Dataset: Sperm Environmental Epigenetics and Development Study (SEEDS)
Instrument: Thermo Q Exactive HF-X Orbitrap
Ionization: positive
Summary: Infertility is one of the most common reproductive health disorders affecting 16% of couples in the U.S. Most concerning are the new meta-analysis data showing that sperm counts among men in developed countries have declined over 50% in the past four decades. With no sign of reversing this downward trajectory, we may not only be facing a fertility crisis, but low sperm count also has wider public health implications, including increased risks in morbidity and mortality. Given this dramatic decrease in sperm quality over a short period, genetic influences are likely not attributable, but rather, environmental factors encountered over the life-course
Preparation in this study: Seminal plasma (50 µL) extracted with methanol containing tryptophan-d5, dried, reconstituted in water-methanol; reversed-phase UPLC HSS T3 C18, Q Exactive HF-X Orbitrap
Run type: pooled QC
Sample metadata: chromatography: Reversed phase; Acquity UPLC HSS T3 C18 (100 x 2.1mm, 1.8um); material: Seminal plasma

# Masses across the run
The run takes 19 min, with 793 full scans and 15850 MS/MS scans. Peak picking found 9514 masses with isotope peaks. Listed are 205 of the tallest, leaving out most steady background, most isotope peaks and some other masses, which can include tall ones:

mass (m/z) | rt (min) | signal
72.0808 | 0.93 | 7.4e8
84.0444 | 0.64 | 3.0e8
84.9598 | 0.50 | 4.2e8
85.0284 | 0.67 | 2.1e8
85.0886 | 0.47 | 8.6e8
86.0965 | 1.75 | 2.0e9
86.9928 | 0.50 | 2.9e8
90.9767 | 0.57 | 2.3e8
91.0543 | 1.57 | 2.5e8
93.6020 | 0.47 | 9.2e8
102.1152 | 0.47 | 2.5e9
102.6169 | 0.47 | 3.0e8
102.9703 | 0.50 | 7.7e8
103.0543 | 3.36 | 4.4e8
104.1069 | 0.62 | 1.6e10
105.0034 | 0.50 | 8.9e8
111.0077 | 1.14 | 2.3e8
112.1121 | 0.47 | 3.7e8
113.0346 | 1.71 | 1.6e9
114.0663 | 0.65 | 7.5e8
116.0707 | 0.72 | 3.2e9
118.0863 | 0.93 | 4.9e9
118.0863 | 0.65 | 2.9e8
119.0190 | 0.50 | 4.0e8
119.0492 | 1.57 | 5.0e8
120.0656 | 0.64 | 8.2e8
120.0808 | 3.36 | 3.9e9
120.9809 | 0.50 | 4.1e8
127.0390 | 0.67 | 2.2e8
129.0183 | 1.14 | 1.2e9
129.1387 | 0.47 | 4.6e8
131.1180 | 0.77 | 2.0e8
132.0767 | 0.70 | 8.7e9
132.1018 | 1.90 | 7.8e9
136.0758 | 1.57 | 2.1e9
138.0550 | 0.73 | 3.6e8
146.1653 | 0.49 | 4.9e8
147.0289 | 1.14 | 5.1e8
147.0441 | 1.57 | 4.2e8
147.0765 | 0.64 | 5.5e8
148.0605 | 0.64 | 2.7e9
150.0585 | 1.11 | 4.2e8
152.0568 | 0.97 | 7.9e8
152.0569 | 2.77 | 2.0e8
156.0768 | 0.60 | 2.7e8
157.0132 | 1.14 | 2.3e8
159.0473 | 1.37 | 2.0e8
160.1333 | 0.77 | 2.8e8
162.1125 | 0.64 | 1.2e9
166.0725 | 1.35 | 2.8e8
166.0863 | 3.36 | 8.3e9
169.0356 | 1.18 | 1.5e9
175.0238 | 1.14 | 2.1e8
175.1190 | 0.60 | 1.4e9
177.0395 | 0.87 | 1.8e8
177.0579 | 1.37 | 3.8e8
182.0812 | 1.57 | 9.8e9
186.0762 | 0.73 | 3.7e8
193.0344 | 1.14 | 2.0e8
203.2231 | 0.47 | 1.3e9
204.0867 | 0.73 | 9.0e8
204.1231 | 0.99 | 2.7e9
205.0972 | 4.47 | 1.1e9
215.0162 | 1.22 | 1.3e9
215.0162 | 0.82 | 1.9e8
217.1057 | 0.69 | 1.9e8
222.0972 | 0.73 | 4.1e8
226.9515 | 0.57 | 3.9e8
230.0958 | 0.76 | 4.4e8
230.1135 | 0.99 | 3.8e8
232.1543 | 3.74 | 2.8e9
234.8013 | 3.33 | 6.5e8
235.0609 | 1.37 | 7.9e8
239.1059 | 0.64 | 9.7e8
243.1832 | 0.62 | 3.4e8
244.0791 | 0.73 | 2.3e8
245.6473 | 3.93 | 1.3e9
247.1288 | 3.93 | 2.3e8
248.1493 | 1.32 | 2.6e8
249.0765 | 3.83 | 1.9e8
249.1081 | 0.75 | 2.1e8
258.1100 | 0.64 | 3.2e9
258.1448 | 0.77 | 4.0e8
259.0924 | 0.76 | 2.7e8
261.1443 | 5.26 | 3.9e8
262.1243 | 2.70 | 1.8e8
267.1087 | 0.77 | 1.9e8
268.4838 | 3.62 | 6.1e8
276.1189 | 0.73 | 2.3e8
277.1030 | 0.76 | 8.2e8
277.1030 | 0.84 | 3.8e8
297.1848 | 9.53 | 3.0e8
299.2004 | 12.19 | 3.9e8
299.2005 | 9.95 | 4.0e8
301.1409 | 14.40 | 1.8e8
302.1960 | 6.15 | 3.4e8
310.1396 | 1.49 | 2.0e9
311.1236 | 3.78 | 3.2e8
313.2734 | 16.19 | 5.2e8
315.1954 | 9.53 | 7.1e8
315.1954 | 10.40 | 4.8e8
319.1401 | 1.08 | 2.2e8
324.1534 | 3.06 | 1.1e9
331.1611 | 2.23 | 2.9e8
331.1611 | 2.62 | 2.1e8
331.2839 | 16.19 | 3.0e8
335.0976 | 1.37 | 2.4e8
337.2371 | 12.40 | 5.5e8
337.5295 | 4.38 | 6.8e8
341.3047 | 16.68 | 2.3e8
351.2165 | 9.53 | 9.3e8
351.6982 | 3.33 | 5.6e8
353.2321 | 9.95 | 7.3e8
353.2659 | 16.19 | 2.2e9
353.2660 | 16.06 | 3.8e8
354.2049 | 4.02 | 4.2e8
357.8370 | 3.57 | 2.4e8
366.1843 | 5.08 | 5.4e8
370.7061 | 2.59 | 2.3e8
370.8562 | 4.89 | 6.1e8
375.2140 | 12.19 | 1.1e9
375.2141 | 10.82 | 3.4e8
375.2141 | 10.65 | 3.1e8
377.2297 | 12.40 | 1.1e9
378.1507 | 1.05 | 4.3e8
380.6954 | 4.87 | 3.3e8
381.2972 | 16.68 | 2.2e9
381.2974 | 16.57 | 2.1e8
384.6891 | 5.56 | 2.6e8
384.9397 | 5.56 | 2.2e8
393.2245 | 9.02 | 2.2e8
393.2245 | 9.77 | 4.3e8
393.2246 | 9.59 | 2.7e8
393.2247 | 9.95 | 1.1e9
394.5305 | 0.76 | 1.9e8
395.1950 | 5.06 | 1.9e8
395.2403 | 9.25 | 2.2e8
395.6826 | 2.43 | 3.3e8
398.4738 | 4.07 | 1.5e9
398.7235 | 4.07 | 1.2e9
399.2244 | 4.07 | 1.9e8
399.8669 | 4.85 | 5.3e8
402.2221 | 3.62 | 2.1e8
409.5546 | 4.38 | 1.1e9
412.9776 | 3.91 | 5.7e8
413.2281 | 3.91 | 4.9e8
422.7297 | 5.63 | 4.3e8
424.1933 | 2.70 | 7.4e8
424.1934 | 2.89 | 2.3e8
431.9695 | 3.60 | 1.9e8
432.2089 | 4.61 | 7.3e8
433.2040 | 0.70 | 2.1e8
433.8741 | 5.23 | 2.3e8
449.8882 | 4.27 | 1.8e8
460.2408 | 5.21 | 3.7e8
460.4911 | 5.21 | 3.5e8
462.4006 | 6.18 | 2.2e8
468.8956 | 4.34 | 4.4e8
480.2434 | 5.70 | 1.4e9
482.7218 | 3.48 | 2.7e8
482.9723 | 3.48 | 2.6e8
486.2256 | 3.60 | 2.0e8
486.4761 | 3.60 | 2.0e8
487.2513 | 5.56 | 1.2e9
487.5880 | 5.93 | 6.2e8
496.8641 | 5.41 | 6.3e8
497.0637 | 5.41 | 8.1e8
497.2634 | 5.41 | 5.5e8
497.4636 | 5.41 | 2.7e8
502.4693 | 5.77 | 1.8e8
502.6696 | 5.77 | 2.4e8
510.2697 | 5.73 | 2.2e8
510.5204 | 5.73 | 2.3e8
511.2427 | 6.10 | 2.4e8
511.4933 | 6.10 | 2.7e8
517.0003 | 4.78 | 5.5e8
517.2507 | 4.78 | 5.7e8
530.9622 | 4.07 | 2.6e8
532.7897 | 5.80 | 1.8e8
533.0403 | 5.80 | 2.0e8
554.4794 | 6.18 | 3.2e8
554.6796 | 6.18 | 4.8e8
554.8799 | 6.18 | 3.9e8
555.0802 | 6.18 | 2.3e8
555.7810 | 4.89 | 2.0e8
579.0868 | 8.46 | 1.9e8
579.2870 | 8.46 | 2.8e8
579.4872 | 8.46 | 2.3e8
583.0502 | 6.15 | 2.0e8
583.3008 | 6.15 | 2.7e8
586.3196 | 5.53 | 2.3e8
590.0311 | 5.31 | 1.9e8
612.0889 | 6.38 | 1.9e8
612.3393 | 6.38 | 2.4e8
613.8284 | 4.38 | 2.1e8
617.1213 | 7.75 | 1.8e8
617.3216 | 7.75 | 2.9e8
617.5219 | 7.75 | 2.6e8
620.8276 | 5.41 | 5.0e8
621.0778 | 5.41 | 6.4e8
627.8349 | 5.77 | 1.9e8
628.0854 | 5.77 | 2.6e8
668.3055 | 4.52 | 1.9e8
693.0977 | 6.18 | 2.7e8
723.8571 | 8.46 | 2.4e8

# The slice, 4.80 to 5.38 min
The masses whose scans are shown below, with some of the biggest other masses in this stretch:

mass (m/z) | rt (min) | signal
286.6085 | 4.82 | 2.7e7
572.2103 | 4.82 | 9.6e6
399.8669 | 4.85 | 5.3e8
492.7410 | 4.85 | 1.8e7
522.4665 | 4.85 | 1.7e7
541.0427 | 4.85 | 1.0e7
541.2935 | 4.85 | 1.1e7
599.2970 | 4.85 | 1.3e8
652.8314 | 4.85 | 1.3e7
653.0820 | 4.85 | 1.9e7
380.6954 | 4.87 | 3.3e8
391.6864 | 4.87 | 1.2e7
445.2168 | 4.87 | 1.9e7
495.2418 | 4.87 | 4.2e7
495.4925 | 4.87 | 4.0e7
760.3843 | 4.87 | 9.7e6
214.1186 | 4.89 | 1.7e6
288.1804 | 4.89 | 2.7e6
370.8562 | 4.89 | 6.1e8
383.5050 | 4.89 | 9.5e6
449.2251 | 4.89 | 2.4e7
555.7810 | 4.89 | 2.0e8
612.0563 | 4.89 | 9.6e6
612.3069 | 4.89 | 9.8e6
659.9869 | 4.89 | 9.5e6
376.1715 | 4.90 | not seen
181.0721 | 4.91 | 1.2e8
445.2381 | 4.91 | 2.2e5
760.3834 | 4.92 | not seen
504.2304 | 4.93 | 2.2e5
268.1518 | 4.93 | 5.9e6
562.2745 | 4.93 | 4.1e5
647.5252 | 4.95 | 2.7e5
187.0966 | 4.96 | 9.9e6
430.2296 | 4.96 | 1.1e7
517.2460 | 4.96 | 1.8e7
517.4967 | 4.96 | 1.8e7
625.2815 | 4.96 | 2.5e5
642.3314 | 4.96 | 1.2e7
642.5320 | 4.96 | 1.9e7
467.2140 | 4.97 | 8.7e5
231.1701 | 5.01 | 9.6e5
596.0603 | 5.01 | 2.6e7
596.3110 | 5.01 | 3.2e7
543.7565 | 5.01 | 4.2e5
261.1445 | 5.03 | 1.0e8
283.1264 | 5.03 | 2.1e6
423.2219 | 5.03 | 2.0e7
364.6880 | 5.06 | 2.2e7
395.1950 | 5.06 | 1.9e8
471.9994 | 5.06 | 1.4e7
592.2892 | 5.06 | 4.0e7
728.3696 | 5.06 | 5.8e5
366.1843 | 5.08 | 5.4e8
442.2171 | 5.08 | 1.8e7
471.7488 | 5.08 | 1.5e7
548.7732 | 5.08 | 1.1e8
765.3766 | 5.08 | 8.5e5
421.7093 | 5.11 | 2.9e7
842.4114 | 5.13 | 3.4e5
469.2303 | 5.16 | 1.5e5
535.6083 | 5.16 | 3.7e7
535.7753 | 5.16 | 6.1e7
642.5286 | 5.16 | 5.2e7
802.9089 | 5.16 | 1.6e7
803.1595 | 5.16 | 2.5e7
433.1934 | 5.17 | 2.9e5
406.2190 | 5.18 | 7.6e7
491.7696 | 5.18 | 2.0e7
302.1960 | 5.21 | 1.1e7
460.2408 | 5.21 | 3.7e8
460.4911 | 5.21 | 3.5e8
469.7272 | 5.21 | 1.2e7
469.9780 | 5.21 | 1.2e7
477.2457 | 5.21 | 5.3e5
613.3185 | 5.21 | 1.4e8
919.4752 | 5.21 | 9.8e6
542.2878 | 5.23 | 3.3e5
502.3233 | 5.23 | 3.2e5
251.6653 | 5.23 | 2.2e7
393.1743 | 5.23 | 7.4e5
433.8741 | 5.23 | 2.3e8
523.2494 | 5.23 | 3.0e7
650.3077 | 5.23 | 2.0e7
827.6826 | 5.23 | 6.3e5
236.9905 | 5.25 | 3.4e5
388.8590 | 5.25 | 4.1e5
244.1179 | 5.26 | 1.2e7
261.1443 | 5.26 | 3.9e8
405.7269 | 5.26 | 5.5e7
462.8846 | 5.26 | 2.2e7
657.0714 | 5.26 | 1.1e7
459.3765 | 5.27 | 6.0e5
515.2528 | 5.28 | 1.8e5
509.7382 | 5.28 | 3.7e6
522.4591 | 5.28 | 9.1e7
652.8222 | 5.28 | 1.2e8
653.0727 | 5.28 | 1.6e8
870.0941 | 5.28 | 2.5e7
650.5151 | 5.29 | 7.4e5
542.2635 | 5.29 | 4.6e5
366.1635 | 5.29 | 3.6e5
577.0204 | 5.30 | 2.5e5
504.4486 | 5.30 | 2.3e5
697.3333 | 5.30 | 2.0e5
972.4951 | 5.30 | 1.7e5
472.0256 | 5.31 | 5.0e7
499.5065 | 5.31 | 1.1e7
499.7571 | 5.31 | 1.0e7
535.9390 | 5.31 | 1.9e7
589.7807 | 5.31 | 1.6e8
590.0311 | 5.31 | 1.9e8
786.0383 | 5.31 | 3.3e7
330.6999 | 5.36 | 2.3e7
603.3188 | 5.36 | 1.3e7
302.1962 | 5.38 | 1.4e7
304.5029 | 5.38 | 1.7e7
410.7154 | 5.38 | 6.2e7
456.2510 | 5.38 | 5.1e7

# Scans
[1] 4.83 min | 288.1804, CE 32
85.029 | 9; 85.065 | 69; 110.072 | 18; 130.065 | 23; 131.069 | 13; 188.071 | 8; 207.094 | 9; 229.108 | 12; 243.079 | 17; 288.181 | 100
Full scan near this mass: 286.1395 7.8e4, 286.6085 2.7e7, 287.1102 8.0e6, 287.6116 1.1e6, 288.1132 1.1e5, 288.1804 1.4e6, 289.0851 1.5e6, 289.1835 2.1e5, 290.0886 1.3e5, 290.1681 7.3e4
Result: Best ion formula, uncertain: C14H26NO5+. Confidence 0.50.
Peak formulas, by exact mass: 85.029: C4H5O2+; 85.065: C5H9O+; 130.065: C9H8N+; 229.108: C11H17O5+; 288.181: precursor
Chance of each structure for C14H25NO5 [M+H]+: C[N+](C)(C)CC(CC(=O)[O-])OC(=O)CC1CCCCO1 (in silico), p=9%; something else, p=91%

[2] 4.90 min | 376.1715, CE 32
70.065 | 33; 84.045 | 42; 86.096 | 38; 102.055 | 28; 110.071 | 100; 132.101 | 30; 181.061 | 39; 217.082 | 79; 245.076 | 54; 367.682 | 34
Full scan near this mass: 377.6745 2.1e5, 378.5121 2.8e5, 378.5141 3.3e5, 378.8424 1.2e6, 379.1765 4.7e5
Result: Best ion formula, uncertain: C15H26N3O8+. Confidence 0.89.
Peak formulas, by exact mass: 70.065: C4H8N+; 84.045: C4H6NO+; 86.096: C5H12N+; 102.055: C4H8NO2+; 110.071: C5H8N3+; 181.061: C8H9N2O3+; 217.082: C8H13N2O5+
Chance of each structure for C15H25N3O8 [M+H]+: Glu-Asp-Leu, CC(C)CC(NC(=O)C(CC(=O)O)NC(=O)C(N)CCC(=O)O)C(=O)O, p=20%; Glu-Asp-Ile, CCC(C)C(NC(=O)C(CC(=O)O)NC(=O)C(N)CCC(=O)O)C(=O)O, p=14%; Asp-Glu-Ile, CCC(C)C(NC(=O)C(CCC(=O)O)NC(=O)C(N)CC(=O)O)C(=O)O, p=9%; Asp-Glu-Leu, CC(C)CC(NC(=O)C(CCC(=O)O)NC(=O)C(N)CC(=O)O)C(=O)O, p=8%; something else, p=49%

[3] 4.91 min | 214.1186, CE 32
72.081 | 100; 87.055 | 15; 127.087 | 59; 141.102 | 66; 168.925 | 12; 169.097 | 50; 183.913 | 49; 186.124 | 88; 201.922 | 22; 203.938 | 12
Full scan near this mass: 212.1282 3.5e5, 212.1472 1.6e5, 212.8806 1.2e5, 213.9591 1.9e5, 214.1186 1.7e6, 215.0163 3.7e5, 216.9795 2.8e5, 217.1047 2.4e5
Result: Composition C9H16N3O3+; not identified further. Confidence 0.97. Likely class: Carboxylic acids and derivatives.
Peak formulas, by exact mass: 72.081: C4H10N+; 87.055: C3H7N2O+; 127.087: C6H11N2O+; 141.102: C7H13N2O+; 169.097: C8H13N2O2+; 186.124: C8H16N3O2+
Chance of each structure: Asn-Val, CC(C)C(NC(=O)C(N)CC(N)=O)C(=O)O as [M+H-H2O]+, p=22%; 2-[(2S,5S)-3,6-dioxo-5-propan-2-ylpiperazin-2-yl]acetamide, CC(C)C1NC(=O)C(CC(N)=O)NC1=O as [M+H]+ (in silico), p=13%; something else, p=65%

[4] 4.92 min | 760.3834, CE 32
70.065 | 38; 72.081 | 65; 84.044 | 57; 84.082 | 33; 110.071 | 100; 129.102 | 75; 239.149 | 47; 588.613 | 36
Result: C31H54N9O13+; most likely C31H53N9O13 as [M+H]+. No structure assigned. Confidence 0.88. Likely class: Carboxylic acids and derivatives. This scan alone may not settle the call.
Peak formulas, by exact mass: 70.065: C4H8N+; 72.081: C4H10N+; 84.044: C4H6NO+; 84.082: C5H10N+; 110.071: C5H8N3+; 129.102: C6H13N2O+; 239.149: C10H23O6+

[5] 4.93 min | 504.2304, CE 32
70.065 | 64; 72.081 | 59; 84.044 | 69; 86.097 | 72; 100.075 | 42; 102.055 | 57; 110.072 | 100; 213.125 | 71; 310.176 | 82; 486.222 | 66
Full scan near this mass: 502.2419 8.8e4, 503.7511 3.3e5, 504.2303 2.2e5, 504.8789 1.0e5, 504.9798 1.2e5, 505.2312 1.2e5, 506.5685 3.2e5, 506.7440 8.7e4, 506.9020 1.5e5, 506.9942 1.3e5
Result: Low-mass fragments fit 110.072 C5H8N3+, 102.055 C4H8NO2+, 86.097 C5H12N+, 84.044 C4H6NO+, 72.081 C4H10N+, 70.065 C4H8N+. The spectrum may be mixed.

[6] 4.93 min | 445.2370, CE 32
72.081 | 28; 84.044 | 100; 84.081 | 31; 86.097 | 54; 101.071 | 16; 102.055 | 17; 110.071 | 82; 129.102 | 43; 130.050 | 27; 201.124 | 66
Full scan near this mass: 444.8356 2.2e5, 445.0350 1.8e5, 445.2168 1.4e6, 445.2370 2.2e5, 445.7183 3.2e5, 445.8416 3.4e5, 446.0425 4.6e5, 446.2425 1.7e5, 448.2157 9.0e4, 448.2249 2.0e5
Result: Low-mass fragments fit 130.050 C5H8NO3+, 129.102 C6H13N2O+, 110.071 C5H8N3+, 102.055 C4H8NO2+, 101.071 C4H9N2O+, 86.097 C5H12N+, 84.081 C5H10N+, 84.044 C4H6NO+, 72.081 C4H10N+. The spectrum may be mixed.

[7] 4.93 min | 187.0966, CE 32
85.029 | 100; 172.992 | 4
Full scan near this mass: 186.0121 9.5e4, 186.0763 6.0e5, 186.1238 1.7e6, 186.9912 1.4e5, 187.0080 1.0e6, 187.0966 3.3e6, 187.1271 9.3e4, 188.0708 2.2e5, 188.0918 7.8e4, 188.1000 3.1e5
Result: Composition C9H15O4+; not identified further. Confidence 0.94.
Peak formulas, by exact mass: 85.029: C4H5O2+
Chance of each structure for C9H14O4 [M+H]+: (5-oxooxolan-3-yl) 3-methylbutanoate, CC(C)CC(=O)OC1COC(=O)C1, p=18%; (5-oxooxolan-3-yl) 2-methylbutanoate, CCC(C)C(=O)OC1COC(=O)C1, p=4%; (5-oxooxolan-3-yl) pentanoate, CCCCC(=O)OC1COC(=O)C1, p=3%; something else, p=75%

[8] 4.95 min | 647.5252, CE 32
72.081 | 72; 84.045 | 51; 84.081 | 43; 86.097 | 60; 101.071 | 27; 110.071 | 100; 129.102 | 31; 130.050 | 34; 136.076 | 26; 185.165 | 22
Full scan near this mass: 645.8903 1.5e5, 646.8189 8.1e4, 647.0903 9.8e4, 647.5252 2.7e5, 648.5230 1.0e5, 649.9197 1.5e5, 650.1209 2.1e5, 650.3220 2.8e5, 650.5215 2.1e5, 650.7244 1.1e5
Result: Low-mass fragments fit 136.076 C8H10NO+, 130.050 C5H8NO3+, 129.102 C6H13N2O+, 110.071 C5H8N3+, 101.071 C4H9N2O+, 86.097 C5H12N+, 84.081 C5H10N+, 84.045 C4H6NO+, 72.081 C4H10N+.

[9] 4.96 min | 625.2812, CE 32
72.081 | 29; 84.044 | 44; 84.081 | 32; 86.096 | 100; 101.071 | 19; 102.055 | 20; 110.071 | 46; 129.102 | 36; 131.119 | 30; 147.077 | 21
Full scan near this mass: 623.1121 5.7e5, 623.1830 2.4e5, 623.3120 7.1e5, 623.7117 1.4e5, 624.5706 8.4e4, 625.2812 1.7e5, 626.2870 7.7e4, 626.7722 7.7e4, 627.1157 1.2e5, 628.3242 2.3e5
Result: Low-mass fragments fit 147.077 C5H11N2O3+, 129.102 C6H13N2O+, 110.071 C5H8N3+, 102.055 C4H8NO2+, 101.071 C4H9N2O+, 86.096 C5H12N+, 84.081 C5H10N+, 84.044 C4H6NO+, 72.081 C4H10N+.

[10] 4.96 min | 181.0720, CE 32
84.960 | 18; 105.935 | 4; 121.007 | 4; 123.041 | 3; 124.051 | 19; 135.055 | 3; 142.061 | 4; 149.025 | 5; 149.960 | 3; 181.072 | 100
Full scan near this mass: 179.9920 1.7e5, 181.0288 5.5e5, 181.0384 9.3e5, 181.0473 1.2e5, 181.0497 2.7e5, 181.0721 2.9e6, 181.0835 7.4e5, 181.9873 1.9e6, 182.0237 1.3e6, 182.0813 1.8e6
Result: [M+H]+ of C7H8N4O2, probably Theophylline, Cn1c(=O)c2[nH]cnc2n(C)c1=O.

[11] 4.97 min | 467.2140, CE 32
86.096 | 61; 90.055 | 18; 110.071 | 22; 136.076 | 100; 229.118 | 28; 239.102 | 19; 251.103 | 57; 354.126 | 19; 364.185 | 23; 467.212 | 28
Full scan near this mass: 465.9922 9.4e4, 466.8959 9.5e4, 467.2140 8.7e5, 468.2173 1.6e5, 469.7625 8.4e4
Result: C21H31N4O8+; most likely C21H30N4O8 as [M+H]+. No structure assigned. Confidence 0.99. Likely class: Polypeptides.
Peak formulas, by exact mass: 86.096: C5H12N+; 90.055: C3H8NO2+; 110.071: C5H8N3+; 136.076: C8H10NO+; 229.118: C10H17N2O4+; 239.102: C11H15N2O4+; 251.103: C12H15N2O4+; 467.212: precursor

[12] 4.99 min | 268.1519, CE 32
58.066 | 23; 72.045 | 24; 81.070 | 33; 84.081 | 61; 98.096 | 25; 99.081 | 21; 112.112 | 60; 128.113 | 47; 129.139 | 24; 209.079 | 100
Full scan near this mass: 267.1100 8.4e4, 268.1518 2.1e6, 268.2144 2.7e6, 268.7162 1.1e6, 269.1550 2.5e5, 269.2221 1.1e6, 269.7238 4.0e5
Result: C12H23NNaO4+; most likely C12H23NO4 as [M+Na]+. No structure assigned. This scan alone may not settle the call. Confidence 0.90. The spectrum may be mixed.
Peak formulas, by exact mass: 58.066: C3H8N+; 72.045: C3H6NO+; 81.070: C6H9+; 84.081: C5H10N+; 98.096: C6H12N+; 99.081: C6H11O+; 112.112: C7H14N+; 209.079: C9H14NaO4+

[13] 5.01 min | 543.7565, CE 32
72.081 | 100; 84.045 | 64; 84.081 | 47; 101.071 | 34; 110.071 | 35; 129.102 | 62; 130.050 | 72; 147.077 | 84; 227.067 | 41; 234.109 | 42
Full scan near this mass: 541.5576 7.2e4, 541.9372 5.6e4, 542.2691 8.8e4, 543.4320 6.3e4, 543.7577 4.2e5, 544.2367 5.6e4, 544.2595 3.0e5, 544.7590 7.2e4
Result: Low-mass fragments fit 147.077 C5H11N2O3+, 130.050 C5H8NO3+, 129.102 C6H13N2O+, 110.071 C5H8N3+, 101.071 C4H9N2O+, 84.081 C5H10N+, 84.045 C4H6NO+, 72.081 C4H10N+.

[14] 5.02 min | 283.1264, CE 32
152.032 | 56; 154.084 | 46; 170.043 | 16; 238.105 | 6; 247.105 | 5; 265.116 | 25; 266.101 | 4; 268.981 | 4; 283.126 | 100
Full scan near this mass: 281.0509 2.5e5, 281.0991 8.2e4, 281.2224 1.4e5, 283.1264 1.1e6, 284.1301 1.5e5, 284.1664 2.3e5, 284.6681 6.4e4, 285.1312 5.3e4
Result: [M+Na]+ of C11H20N2O5; a weak lead is gamma-Glutamylleucine, CC(C)CC(NC(=O)CCC(N)C(=O)O)C(=O)O or something close to it. Confidence 0.54. Likely class: Carboxylic acids and derivatives.
Peak formulas, by exact mass: 152.032: C5H7NNaO3+; 154.084: C6H13NNaO2+; 170.043: C5H9NNaO4+; 238.105: C10H17NNaO4+; 265.116: C11H18N2NaO4+; 283.126: precursor
Chance of each structure for C11H20N2O5 [M+Na]+: gamma-Glutamylleucine, CC(C)CC(NC(=O)CCC(N)C(=O)O)C(=O)O, p=15%; gamma-Glu-Ile, CCC(C)C(NC(=O)CCC(N)C(=O)O)C(=O)O, p=5%; something else, p=80%

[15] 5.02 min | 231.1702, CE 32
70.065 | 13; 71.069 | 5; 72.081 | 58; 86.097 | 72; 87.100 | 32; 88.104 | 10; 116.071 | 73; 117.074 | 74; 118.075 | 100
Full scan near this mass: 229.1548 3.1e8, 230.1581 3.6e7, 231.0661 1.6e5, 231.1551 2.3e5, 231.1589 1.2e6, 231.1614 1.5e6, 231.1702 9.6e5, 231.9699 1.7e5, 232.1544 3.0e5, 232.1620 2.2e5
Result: Low-mass fragments fit 116.071 C5H10NO2+, 86.097 C5H12N+, 72.081 C4H10N+, 70.065 C4H8N+. The spectrum may be mixed.

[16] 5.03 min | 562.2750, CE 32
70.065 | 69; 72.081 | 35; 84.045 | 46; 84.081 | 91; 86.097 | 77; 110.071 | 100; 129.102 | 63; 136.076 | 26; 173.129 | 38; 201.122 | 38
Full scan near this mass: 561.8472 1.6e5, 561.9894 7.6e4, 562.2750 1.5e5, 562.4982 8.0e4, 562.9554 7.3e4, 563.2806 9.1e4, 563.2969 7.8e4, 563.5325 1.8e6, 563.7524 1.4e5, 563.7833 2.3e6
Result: Low-mass fragments fit 173.129 C8H17N2O2+, 136.076 C8H10NO+, 129.102 C6H13N2O+, 110.071 C5H8N3+, 86.097 C5H12N+, 84.081 C5H10N+, 84.045 C4H6NO+, 72.081 C4H10N+, 70.065 C4H8N+. The spectrum may be mixed.

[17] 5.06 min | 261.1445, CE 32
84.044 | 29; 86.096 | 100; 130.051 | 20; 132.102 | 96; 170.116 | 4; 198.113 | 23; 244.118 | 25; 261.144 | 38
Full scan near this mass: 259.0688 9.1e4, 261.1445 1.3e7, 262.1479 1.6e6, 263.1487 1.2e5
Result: Elutes with scan 14, and the two masses fit one molecule, C11H20N2O5, as [M+Na]+ there and [M+H]+ here. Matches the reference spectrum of gamma-Glutamylleucine. Formula C11H20N2O5, ion [M+H]+, structure CC(C)CC(N=C(O)CCC(N)C(=O)O)C(=O)O. No standard was run, so an isomer is possible. Compound class: Carboxylic acids and derivatives.
Peak formulas, by exact mass: 84.044: C4H6NO+; 86.096: C5H12N+; 130.051: C5H8NO3+; 132.102: C6H14NO2+; 198.113: C10H16NO3+; 244.118: C11H18NO5+; 261.144: precursor

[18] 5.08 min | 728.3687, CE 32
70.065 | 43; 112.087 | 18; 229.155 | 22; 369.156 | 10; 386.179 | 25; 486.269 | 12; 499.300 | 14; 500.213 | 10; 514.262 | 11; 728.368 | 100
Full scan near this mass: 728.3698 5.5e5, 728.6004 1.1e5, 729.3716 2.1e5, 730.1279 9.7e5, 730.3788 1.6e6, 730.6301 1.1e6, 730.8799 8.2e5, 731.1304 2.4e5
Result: C35H48F2N9O6+ fits the precursor's mass; [M+H]+ of C35H47F2N9O6. Structure not assigned.
Peak formulas, by exact mass: 70.065: C4H8N+; 112.087: C5H10N3+; 229.155: C11H21N2O3+; 369.156: C19H21N4O4+; 728.368: precursor

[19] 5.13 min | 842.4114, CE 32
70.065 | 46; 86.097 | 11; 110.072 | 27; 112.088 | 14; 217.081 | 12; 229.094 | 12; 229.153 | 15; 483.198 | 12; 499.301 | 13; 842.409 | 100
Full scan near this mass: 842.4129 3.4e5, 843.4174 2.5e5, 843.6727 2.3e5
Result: Low-mass fragments fit 110.072 C5H8N3+, 86.097 C5H12N+, 70.065 C4H8N+.

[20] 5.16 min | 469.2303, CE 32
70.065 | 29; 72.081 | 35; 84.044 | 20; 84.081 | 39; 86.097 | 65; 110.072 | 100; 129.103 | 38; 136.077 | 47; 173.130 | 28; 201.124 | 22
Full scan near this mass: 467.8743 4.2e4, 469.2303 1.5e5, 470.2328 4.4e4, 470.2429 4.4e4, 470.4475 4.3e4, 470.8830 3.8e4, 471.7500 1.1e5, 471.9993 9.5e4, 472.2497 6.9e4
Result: C21H33N4O8+; most likely C21H32N4O8 as [M+H]+. No structure assigned. Confidence 0.96. Likely class: Polypeptides.
Peak formulas, by exact mass: 70.065: C4H8N+; 72.081: C4H10N+; 84.044: C4H6NO+; 84.081: C5H10N+; 86.097: C5H12N+; 110.072: C5H8N3+; 129.103: C6H13N2O+; 136.077: C8H10NO+; 201.124: C9H17N2O3+

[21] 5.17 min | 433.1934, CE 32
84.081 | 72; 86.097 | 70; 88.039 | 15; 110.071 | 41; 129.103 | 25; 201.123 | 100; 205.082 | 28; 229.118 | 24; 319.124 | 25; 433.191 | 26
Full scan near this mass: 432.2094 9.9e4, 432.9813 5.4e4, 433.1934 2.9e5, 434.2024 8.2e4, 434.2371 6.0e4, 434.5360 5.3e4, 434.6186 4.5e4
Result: C17H29N4O9+; most likely C17H28N4O9 as [M+H]+. No structure assigned. Confidence 0.90. Likely class: Polypeptides. This scan alone may not settle the call.
Peak formulas, by exact mass: 84.081: C5H10N+; 86.097: C5H12N+; 88.039: C3H6NO2+; 110.071: C5H8N3+; 129.103: C6H13N2O+; 201.123: C9H17N2O3+; 205.082: C7H13N2O5+; 229.118: C10H17N2O4+; 433.191: precursor

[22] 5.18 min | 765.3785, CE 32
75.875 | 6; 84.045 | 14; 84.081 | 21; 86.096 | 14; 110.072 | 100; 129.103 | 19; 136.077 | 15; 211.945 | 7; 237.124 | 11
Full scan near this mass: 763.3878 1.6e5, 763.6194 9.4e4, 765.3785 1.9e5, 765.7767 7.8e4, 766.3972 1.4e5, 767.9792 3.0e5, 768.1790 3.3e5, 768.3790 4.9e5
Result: Low-mass fragments fit 110.072 C5H8N3+, 86.096 C5H12N+, 84.081 C5H10N+, 84.045 C4H6NO+.

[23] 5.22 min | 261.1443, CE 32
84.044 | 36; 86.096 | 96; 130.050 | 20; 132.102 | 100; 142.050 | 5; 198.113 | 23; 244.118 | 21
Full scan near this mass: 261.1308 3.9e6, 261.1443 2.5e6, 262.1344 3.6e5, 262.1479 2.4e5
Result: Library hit: gamma-Glutamylleucine; C11H20N2O5; [M+H]+; CC(C)CC(N=C(O)CCC(N)C(=O)O)C(=O)O. No standard was run, so an isomer is possible. Compound class: Organic acids and derivatives / Carboxylic acids and derivatives.
Peak formulas, by exact mass: 84.044: C4H6NO+; 86.096: C5H12N+; 130.050: C5H8NO3+; 132.102: C6H14NO2+; 142.050: C6H8NO3+; 198.113: C10H16NO3+; 244.118: C11H18NO5+

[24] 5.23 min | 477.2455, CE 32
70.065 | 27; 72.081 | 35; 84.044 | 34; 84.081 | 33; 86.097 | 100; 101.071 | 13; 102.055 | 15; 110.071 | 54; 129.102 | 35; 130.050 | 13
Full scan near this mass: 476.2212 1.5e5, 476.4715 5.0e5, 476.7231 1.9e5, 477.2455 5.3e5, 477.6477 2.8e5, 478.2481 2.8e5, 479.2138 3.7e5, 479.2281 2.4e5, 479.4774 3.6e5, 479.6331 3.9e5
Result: Low-mass fragments fit 130.050 C5H8NO3+, 129.102 C6H13N2O+, 110.071 C5H8N3+, 102.055 C4H8NO2+, 101.071 C4H9N2O+, 86.097 C5H12N+, 84.081 C5H10N+, 84.044 C4H6NO+, 72.081 C4H10N+, 70.065 C4H8N+. Candidate ion formulas, none certain: C22H33N6O6+, score 0.34.

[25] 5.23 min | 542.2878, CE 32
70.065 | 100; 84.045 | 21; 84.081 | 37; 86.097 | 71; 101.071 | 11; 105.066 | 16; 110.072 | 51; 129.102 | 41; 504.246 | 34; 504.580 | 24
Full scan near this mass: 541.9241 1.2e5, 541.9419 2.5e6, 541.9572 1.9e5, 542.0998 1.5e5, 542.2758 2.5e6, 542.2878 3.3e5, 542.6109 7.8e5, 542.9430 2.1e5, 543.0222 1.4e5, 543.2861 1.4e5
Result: Low-mass fragments fit 129.102 C6H13N2O+, 110.072 C5H8N3+, 105.066 C3H9N2O2+, 101.071 C4H9N2O+, 86.097 C5H12N+, 84.081 C5H10N+, 84.045 C4H6NO+, 70.065 C4H8N+. The spectrum may be mixed.

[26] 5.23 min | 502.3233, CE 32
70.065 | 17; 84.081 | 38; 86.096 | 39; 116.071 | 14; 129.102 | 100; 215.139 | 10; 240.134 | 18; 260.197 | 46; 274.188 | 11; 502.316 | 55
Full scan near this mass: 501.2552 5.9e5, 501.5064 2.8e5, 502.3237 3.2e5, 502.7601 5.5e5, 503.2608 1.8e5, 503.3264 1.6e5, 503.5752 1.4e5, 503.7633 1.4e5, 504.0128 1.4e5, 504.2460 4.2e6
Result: Low-mass fragments fit 129.102 C6H13N2O+, 116.071 C5H10NO2+, 86.096 C5H12N+, 84.081 C5H10N+, 70.065 C4H8N+. Candidate ion formulas, none certain: C23H44N5O7+, score 0.27. The spectrum may be mixed.

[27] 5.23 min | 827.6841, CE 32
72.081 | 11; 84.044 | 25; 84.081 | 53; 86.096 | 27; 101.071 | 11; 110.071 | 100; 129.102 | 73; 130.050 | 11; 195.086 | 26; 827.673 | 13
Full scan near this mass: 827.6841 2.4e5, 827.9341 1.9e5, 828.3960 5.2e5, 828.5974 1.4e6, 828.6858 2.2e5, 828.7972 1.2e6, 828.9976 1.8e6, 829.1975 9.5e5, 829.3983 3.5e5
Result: Low-mass fragments fit 130.050 C5H8NO3+, 129.102 C6H13N2O+, 110.071 C5H8N3+, 101.071 C4H9N2O+, 86.096 C5H12N+, 84.081 C5H10N+, 84.044 C4H6NO+, 72.081 C4H10N+. The spectrum may be mixed.

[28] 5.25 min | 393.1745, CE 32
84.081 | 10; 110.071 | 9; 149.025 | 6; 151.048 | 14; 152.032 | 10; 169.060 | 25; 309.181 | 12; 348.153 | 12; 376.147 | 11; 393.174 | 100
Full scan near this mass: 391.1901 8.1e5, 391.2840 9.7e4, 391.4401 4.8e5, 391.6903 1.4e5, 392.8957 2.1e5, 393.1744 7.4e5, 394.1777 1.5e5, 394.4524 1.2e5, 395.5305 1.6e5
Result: C16H26N4NaO6+; most likely C16H26N4O6 as [M+Na]+. No structure assigned. Confidence 0.97.
Peak formulas, by exact mass: 84.081: C5H10N+; 110.071: C5H8N3+; 151.048: C5H8N2NaO2+; 152.032: C5H7NNaO3+; 309.181: C16H25N2O4+; 348.153: C15H23N3NaO5+; 393.174: precursor

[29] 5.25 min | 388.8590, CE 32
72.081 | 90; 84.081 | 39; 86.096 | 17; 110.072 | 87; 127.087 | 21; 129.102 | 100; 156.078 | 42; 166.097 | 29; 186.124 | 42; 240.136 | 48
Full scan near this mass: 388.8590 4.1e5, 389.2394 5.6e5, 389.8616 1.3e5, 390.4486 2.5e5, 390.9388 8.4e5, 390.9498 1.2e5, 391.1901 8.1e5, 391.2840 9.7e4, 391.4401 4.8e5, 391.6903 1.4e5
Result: Low-mass fragments fit 166.097 C8H12N3O+, 129.102 C6H13N2O+, 110.072 C5H8N3+, 86.096 C5H12N+, 84.081 C5H10N+, 72.081 C4H10N+. The spectrum may be mixed.

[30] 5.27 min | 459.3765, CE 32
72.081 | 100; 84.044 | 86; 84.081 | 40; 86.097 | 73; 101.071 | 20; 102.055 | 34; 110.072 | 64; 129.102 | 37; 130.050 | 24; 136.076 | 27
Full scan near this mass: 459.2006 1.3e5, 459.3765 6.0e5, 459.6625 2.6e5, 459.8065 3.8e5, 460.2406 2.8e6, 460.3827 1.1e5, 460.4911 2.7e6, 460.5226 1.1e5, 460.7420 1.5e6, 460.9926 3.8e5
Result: Low-mass fragments fit 136.076 C8H10NO+, 130.050 C5H8NO3+, 129.102 C6H13N2O+, 110.072 C5H8N3+, 102.055 C4H8NO2+, 101.071 C4H9N2O+, 86.097 C5H12N+, 84.081 C5H10N+, 84.044 C4H6NO+, 72.081 C4H10N+. Candidate ion formulas, none certain: C21H47N8O3+, score 0.24. The spectrum may be mixed.

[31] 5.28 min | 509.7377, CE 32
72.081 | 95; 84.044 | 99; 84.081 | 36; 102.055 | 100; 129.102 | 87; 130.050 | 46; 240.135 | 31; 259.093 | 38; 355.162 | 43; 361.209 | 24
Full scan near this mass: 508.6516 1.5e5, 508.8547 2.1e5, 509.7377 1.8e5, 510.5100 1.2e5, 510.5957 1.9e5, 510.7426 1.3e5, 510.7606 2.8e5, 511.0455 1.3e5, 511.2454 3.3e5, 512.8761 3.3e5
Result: Low-mass fragments fit 130.050 C5H8NO3+, 129.102 C6H13N2O+, 102.055 C4H8NO2+, 84.081 C5H10N+, 84.044 C4H6NO+, 72.081 C4H10N+.

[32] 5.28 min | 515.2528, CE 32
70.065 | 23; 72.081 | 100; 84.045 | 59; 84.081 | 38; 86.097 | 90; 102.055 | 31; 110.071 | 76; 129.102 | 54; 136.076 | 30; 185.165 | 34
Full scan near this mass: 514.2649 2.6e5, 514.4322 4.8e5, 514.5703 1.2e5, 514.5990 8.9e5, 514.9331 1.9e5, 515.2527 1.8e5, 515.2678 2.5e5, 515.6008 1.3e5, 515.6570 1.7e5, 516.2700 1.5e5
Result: Low-mass fragments fit 136.076 C8H10NO+, 129.102 C6H13N2O+, 110.071 C5H8N3+, 102.055 C4H8NO2+, 86.097 C5H12N+, 84.081 C5H10N+, 84.045 C4H6NO+, 72.081 C4H10N+, 70.065 C4H8N+. The spectrum may be mixed.

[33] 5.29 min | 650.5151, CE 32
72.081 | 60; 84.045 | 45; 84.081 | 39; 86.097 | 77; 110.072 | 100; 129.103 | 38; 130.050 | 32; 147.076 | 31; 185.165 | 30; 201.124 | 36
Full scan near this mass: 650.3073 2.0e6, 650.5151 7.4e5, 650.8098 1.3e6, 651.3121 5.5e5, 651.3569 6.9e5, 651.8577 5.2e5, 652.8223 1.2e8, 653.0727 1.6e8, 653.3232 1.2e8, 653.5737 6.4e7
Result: Low-mass fragments fit 147.076 C5H11N2O3+, 130.050 C5H8NO3+, 129.103 C6H13N2O+, 110.072 C5H8N3+, 86.097 C5H12N+, 84.081 C5H10N+, 84.045 C4H6NO+, 72.081 C4H10N+. The spectrum may be mixed.

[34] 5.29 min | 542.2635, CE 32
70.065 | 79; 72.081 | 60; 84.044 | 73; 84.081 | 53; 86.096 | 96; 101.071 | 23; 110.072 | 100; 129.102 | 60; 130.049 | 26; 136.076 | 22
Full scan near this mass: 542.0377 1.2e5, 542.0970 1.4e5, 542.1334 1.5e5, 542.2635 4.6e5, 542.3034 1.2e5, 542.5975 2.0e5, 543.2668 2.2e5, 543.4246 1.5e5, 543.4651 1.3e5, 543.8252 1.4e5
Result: Low-mass fragments fit 136.076 C8H10NO+, 129.102 C6H13N2O+, 110.072 C5H8N3+, 101.071 C4H9N2O+, 86.096 C5H12N+, 84.081 C5H10N+, 84.044 C4H6NO+, 72.081 C4H10N+, 70.065 C4H8N+. The spectrum may be mixed.

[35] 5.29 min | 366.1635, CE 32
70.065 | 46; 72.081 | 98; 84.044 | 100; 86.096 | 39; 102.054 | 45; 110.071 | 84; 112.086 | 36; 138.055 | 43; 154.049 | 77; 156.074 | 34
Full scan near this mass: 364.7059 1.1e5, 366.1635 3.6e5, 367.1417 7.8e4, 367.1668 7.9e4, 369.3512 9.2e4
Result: Low-mass fragments fit 138.055 C7H8NO2+, 112.086 C5H10N3+, 110.071 C5H8N3+, 86.096 C5H12N+, 84.044 C4H6NO+, 72.081 C4H10N+, 70.065 C4H8N+. Candidate ion formulas, none certain: C15H25N3NaO6+, score 0.17.

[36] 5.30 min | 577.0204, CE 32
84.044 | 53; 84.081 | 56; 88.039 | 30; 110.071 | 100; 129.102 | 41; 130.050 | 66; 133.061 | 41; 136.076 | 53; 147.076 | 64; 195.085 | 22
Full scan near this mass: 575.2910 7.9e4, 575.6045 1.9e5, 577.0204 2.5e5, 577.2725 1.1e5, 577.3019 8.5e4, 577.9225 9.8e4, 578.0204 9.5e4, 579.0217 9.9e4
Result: Low-mass fragments fit 147.076 C5H11N2O3+, 136.076 C8H10NO+, 130.050 C5H8NO3+, 129.102 C6H13N2O+, 110.071 C5H8N3+, 88.039 C3H6NO2+, 84.081 C5H10N+, 84.044 C4H6NO+.

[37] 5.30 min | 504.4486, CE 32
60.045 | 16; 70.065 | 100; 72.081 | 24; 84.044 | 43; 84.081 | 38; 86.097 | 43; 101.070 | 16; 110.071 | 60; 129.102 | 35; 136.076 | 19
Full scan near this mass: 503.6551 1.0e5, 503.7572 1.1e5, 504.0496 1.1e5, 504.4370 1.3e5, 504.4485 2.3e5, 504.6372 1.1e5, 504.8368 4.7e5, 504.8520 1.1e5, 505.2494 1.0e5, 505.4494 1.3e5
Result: Low-mass fragments fit 136.076 C8H10NO+, 129.102 C6H13N2O+, 110.071 C5H8N3+, 86.097 C5H12N+, 84.081 C5H10N+, 84.044 C4H6NO+, 72.081 C4H10N+, 70.065 C4H8N+, 60.045 C2H6NO+. The spectrum may be mixed.

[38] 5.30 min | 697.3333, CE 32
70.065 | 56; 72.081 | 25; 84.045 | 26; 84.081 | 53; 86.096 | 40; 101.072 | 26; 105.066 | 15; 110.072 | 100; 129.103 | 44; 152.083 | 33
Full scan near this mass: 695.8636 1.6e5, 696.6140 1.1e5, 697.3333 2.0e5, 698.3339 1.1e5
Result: Low-mass fragments fit 129.103 C6H13N2O+, 110.072 C5H8N3+, 105.066 C3H9N2O2+, 101.072 C4H9N2O+, 86.096 C5H12N+, 84.081 C5H10N+, 84.045 C4H6NO+, 72.081 C4H10N+, 70.065 C4H8N+.

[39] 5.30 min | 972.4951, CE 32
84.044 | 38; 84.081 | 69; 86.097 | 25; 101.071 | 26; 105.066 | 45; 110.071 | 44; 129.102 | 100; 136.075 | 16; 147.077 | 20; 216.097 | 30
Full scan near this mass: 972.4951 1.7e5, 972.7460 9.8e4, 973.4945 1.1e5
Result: Low-mass fragments fit 129.102 C6H13N2O+, 110.071 C5H8N3+, 105.066 C3H9N2O2+, 101.071 C4H9N2O+, 86.097 C5H12N+, 84.081 C5H10N+, 84.044 C4H6NO+.

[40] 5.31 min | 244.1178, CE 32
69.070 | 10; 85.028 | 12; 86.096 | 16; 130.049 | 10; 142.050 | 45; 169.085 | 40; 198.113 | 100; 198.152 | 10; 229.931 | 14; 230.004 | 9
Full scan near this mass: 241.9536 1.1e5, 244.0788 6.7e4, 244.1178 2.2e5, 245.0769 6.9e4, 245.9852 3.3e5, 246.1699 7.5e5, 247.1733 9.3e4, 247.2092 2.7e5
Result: Appears at about the same time as scan 23, and together they fit one molecule, C11H20N2O5, as [M+H]+ there and [M+H-NH3]+ here. From this scan alone: Mass differences fit CH2O2 to 198.113, C2H5NO2 to 169.085. Low-mass fragments fit 142.050 C6H8NO3+, 86.096 C5H12N+, 85.028 C4H5O2+, 69.070 C5H9+.

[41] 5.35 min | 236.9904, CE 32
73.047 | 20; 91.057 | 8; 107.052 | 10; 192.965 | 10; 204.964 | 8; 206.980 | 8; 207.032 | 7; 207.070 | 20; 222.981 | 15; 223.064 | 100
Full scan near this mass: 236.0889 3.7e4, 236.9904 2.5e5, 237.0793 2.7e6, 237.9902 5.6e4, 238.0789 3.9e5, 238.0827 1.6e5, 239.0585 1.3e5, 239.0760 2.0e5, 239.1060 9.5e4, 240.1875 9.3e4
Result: Reads as siloxane background ion. Confidence 0.95. The spectrum may be mixed.

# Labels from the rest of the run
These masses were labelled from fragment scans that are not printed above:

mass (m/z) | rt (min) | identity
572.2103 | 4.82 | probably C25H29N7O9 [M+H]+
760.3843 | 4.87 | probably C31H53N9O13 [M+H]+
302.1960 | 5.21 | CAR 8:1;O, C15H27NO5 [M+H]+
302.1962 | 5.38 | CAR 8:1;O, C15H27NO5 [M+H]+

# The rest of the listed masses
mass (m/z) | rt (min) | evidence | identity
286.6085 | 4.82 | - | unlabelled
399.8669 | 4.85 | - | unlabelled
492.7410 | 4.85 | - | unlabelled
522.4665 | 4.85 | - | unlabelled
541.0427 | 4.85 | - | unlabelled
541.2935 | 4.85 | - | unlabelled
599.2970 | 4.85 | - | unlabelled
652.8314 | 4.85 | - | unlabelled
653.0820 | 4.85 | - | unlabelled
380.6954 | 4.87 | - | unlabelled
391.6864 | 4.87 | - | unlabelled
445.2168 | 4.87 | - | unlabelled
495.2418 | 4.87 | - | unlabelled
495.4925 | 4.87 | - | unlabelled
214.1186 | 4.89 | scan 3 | C9H16N3O3+
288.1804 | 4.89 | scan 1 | tentatively C14H26NO5+
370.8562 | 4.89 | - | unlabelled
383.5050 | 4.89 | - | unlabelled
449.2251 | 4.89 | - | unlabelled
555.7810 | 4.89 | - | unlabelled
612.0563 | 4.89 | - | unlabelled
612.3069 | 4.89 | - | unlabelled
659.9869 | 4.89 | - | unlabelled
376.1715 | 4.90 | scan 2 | tentatively C15H26N3O8+ (not in the survey scan, so doubtful)
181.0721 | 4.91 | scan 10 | likely Theophylline, C7H8N4O2 [M+H]+
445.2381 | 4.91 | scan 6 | unlabelled
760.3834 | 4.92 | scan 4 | probably C31H53N9O13 [M+H]+ (not in the survey scan, so doubtful)
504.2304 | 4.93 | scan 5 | unlabelled
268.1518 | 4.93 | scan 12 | probably C12H23NO4 [M+Na]+ (the spectrum may be mixed)
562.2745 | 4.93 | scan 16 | unlabelled
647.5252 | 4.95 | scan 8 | unlabelled
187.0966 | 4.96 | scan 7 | C9H15O4+
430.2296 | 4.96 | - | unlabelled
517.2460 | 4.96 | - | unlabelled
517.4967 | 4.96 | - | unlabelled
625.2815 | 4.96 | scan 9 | unlabelled
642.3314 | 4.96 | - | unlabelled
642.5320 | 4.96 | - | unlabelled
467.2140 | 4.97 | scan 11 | probably C21H30N4O8 [M+H]+
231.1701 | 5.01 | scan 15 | unlabelled
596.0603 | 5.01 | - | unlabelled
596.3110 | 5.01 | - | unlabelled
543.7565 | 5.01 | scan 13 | unlabelled
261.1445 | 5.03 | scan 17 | putatively gamma-Glutamylleucine or an isomer, C11H20N2O5 [M+H]+
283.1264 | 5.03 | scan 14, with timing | probably [M+Na]+ of the molecule that gives 261.1445 (putatively gamma-Glutamylleucine or an isomer)
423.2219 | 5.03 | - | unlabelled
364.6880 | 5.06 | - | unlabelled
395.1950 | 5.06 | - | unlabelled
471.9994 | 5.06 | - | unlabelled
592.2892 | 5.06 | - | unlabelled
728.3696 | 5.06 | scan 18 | probably C35H47F2N9O6 [M+H]+
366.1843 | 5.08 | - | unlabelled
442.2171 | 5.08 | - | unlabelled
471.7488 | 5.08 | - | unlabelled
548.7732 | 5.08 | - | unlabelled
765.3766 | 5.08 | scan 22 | unlabelled
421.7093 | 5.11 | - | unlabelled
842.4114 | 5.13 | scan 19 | unlabelled
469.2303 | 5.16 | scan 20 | probably C21H32N4O8 [M+H]+
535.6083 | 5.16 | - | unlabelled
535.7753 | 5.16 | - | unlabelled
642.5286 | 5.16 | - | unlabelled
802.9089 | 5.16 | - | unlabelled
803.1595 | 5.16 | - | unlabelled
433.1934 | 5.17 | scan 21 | probably C17H28N4O9 [M+H]+
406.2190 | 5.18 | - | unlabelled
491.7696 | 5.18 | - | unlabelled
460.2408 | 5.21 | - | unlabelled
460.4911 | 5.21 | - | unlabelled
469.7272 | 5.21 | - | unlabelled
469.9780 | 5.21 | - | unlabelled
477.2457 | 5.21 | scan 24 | unlabelled
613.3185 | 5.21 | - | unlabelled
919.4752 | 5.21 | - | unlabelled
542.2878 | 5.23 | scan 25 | unlabelled
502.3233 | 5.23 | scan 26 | unlabelled
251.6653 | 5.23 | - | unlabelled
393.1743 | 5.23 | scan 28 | probably C16H26N4O6 [M+Na]+
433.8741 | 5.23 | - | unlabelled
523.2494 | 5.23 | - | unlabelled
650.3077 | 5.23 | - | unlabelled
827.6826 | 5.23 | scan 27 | unlabelled
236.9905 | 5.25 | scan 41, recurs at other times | probably a siloxane background ion (perhaps background, or a peak's tail)
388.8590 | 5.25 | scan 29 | unlabelled
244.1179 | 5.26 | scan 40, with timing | probably [M+H-NH3]+ of the molecule that gives 261.1443 (putatively gamma-Glutamylleucine or an isomer)
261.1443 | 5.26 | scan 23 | putatively gamma-Glutamylleucine or an isomer, C11H20N2O5 [M+H]+
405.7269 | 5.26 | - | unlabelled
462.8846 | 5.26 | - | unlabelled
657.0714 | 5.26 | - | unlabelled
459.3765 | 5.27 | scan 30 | unlabelled
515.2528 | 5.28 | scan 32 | unlabelled
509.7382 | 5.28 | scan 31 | unlabelled
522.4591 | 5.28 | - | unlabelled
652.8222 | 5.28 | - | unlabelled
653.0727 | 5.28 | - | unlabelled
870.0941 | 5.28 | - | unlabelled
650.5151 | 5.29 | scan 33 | unlabelled
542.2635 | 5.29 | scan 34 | unlabelled
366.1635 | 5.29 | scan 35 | unlabelled
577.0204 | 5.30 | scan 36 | unlabelled
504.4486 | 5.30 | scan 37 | unlabelled
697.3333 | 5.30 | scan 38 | unlabelled
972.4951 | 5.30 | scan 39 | unlabelled
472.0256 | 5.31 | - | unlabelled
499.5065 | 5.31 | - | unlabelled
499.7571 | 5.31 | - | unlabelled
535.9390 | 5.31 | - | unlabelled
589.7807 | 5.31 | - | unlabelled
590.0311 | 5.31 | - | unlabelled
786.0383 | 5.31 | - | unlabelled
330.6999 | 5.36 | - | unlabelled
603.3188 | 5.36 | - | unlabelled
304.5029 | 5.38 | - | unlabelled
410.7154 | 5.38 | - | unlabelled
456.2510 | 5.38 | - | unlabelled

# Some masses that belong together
- At 5.03 min, 2 masses probably come from one molecule, putatively gamma-Glutamylleucine or an isomer (C11H20N2O5): 261.1445 [M+H]+ and 283.1264 [M+Na]+.
- At 5.26 min, 2 masses probably come from one molecule, putatively gamma-Glutamylleucine or an isomer (C11H20N2O5): 261.1443 [M+H]+ and 244.1179 [M+H-NH3]+.